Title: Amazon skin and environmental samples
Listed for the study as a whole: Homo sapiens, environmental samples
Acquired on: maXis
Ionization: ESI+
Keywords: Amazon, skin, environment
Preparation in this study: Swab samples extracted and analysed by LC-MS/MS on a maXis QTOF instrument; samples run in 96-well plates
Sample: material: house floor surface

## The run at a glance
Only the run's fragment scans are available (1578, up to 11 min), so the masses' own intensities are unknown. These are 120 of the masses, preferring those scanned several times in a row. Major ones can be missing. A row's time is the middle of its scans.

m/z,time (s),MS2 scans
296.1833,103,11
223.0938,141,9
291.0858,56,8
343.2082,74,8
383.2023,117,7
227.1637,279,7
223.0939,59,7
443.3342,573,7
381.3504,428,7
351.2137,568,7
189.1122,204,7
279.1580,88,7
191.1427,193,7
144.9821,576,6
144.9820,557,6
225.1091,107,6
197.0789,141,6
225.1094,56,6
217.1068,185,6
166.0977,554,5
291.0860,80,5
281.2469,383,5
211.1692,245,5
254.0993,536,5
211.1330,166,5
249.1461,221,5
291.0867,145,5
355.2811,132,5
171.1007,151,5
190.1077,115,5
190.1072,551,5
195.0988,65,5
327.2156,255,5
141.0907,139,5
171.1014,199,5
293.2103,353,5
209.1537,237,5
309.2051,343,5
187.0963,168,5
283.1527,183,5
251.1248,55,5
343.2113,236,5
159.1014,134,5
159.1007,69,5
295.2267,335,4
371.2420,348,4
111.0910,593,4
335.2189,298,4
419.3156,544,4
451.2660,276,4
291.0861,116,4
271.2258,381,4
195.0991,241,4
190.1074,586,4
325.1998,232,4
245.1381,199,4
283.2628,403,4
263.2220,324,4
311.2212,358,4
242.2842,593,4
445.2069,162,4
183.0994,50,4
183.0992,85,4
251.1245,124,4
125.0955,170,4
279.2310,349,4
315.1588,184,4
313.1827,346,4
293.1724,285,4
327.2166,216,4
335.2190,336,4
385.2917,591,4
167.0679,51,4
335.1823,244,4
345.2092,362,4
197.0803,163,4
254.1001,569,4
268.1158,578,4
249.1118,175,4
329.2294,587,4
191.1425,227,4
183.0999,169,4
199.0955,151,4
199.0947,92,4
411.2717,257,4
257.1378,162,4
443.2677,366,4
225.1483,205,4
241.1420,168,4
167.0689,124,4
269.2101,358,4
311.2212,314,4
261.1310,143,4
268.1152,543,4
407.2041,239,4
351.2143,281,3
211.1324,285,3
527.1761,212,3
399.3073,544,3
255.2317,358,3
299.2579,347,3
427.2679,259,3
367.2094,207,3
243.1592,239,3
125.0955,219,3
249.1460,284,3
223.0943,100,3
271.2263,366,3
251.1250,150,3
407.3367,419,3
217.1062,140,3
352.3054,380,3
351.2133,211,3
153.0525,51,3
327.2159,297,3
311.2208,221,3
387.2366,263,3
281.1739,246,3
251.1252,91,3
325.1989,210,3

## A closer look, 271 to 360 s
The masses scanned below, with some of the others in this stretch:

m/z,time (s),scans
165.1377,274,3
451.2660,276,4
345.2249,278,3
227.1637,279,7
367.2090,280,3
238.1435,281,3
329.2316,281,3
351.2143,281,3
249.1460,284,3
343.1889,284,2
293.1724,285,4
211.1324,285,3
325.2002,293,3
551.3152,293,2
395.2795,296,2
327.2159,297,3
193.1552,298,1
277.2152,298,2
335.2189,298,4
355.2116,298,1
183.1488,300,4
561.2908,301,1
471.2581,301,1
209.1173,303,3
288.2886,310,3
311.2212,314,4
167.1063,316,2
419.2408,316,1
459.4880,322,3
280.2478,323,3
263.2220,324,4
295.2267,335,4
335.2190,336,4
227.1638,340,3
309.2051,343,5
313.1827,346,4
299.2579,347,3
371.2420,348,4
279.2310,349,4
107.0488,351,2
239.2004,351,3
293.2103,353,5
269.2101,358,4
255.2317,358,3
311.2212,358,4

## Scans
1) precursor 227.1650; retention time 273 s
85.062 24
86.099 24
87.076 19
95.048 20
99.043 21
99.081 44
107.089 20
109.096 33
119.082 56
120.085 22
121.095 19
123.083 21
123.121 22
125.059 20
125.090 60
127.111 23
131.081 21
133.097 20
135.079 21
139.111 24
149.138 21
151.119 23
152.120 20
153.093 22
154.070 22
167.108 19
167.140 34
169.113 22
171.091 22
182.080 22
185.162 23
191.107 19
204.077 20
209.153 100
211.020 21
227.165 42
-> The ion is C13H23O3+. Some main peaks are unassigned, so the spectrum may be mixed.

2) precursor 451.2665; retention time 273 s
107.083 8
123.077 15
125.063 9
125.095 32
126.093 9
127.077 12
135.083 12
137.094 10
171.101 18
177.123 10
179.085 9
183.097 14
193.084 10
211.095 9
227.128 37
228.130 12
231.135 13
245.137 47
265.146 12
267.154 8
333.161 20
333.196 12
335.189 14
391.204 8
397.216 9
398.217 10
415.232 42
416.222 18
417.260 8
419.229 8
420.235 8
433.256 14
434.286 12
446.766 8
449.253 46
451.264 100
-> Precursor loses H2O to 433.256.

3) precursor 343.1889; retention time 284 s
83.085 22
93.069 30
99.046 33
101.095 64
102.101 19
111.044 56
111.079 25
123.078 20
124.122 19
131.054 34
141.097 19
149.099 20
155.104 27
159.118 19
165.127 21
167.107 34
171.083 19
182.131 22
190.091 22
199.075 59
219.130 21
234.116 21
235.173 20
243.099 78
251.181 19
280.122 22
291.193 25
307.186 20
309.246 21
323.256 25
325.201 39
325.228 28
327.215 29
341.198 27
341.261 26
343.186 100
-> Ion formula probably C14H32O7P+. A better scan would help confirm this.

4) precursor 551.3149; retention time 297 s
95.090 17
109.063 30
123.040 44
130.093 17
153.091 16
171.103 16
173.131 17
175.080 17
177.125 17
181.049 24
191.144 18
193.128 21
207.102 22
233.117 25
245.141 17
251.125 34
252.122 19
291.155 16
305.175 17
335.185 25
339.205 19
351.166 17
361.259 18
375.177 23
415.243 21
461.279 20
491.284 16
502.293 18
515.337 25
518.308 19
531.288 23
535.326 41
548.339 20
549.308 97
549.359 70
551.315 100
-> Precursor loses HCl to 515.337. Low-mass fragments fit 171.103 C9H15O3+.

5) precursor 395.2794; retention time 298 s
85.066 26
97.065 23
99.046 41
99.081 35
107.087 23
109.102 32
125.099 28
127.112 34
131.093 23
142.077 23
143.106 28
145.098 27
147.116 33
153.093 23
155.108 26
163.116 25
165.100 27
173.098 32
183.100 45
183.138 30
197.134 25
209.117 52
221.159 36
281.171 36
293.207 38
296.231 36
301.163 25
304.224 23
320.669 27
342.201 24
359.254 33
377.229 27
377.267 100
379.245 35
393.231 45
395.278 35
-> Ion formula probably C23H39O5+.

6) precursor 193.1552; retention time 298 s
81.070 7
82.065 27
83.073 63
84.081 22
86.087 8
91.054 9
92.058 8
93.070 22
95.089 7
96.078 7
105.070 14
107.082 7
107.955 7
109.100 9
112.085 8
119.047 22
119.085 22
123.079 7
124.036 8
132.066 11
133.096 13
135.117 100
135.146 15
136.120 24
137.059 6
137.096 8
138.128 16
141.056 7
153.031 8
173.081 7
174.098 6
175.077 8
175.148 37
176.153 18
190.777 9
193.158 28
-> Low-mass fragments fit 133.096 C5H13N2O2+, 119.085 C9H11+.

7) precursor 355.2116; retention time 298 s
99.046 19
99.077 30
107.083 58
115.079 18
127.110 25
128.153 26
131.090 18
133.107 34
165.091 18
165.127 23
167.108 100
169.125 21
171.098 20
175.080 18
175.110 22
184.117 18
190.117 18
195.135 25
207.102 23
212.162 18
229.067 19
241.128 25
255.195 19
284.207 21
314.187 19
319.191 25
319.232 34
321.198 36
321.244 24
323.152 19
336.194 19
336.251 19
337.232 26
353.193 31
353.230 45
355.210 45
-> Ion formula probably C19H31O6+. A better scan would help confirm this. Some main peaks are unassigned, so the spectrum may be mixed.

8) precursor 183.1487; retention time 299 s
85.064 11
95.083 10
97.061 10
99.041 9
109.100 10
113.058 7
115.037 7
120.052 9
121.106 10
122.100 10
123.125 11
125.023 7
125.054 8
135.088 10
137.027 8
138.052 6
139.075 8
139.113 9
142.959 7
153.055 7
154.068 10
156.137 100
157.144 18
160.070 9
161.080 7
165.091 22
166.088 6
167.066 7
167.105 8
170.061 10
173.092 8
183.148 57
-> Likely formula C10H18N2O ([M+H]+, ion C10H19N2O+). A better scan would help confirm this. (p = 0.74).
Peaks:
m/z 85.064 C5H9O+
m/z 139.113 C9H15O+
m/z 156.137 C9H18NO+
m/z 183.148 C10H19N2O+ (precursor)

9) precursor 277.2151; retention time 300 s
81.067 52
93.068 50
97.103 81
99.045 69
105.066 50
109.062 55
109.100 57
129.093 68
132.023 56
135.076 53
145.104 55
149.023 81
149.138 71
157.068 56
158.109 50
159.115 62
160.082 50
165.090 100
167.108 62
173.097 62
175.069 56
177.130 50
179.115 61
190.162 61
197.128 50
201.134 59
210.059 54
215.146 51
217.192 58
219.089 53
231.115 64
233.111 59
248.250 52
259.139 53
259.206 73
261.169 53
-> The ion is C18H29O2+. A better scan would help confirm this. Some main peaks are unassigned, so the spectrum may be mixed.

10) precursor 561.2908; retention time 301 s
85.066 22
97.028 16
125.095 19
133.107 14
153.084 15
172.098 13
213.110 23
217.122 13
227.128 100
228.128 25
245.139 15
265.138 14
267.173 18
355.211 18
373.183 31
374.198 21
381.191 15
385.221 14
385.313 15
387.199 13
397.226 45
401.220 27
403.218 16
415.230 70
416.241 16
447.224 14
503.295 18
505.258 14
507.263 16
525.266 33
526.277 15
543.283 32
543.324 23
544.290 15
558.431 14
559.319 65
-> Precursor loses C6H10O4 to 415.230. Low-mass fragments fit 172.098 C8H14NO3+, 85.066 C5H9O+.

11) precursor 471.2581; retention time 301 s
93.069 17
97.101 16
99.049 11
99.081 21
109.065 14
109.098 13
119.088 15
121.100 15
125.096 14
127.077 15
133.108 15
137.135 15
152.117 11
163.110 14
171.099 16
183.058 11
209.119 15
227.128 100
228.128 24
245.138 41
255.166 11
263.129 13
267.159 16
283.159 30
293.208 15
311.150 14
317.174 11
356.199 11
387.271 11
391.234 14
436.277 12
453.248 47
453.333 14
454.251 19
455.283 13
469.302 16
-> Precursor loses H2O to 453.248. Low-mass fragments fit 99.081 C6H11O+, 97.101 C7H13+.

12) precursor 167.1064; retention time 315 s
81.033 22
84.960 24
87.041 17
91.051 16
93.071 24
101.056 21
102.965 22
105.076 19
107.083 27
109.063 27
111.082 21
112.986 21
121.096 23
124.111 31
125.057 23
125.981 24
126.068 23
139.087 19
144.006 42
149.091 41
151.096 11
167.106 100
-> Likely formula C10H14O2 ([M+H]+, ion C10H15O2+). Some main peaks are unassigned, so the spectrum may be mixed.

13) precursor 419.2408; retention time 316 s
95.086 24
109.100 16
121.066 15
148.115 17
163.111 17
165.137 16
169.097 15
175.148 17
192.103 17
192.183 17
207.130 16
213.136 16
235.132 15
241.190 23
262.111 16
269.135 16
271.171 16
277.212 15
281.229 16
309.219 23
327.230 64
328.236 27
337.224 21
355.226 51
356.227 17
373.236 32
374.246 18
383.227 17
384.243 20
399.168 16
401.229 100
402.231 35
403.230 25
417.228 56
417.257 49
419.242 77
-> Precursor loses H2O to 401.229, CH2O2 to 373.236, CH2O2 + H2O to 355.226. Low-mass fragments fit 121.066 C8H9O+, 95.086 C7H11+.

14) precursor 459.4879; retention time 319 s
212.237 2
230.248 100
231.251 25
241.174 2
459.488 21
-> Ion formula probably C28H63N2O2+. A better scan would help confirm this. (p = 0.69).
Peaks:
m/z 230.248 C14H32NO+
m/z 459.488 C28H63N2O2+ (precursor)

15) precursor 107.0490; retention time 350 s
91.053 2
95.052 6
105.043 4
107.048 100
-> Ion formula probably C7H7O+.

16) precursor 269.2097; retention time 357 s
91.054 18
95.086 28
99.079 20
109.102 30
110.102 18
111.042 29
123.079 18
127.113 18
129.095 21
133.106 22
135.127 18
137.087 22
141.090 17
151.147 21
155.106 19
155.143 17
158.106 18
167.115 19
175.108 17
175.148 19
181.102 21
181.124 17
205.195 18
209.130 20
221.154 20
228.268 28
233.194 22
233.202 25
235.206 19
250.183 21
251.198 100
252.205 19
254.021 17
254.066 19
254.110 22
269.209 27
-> The ion is C16H29O3+. A better scan would help confirm this. Some main peaks are unassigned, so the spectrum may be mixed.

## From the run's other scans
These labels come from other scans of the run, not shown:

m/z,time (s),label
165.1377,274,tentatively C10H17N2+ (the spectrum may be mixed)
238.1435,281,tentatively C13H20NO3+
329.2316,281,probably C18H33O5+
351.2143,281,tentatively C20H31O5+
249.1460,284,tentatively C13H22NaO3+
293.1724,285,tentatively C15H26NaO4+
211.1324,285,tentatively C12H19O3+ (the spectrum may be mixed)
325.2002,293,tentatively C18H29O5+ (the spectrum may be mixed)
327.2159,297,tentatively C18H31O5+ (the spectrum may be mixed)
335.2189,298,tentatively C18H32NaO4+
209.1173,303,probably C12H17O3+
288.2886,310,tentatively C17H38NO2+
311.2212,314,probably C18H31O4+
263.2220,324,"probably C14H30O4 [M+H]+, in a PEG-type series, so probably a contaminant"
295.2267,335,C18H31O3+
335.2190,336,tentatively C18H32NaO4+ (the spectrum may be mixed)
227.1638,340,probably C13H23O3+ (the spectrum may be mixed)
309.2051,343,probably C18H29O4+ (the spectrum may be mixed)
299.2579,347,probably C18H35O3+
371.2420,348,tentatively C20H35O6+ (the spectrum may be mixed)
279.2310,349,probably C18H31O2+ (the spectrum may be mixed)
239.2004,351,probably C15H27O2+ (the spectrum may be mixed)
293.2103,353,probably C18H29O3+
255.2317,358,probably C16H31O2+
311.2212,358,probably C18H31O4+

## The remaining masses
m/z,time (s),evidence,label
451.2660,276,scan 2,unlabelled
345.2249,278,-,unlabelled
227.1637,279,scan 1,probably C13H23O3+ (the spectrum may be mixed)
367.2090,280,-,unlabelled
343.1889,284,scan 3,tentatively C14H32O7P+
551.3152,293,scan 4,unlabelled
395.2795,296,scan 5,tentatively C23H39O5+
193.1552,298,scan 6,unlabelled
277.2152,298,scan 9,probably C18H29O2+ (the spectrum may be mixed)
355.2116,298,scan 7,tentatively C19H31O6+ (the spectrum may be mixed)
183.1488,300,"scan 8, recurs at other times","probably C10H18N2O [M+H]+ (perhaps background, or a peak's tail)"
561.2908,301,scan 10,unlabelled
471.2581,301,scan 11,unlabelled
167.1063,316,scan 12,probably C10H14O2 [M+H]+ (the spectrum may be mixed)
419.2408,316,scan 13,unlabelled
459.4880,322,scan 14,tentatively C28H63N2O2+
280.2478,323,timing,"probably [M+NH4]+ of the molecule that gives 263.2220 (C14H30O4), in a PEG-type series, so probably a contaminant"
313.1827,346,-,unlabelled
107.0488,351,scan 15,tentatively C7H7O+
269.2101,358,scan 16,probably C16H29O3+ (the spectrum may be mixed)

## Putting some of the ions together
- At 324 s, 2 masses probably come from one molecule, C14H30O4, in a PEG-type series, so probably a contaminant: 263.2220 [M+H]+ and 280.2478 [M+NH4]+.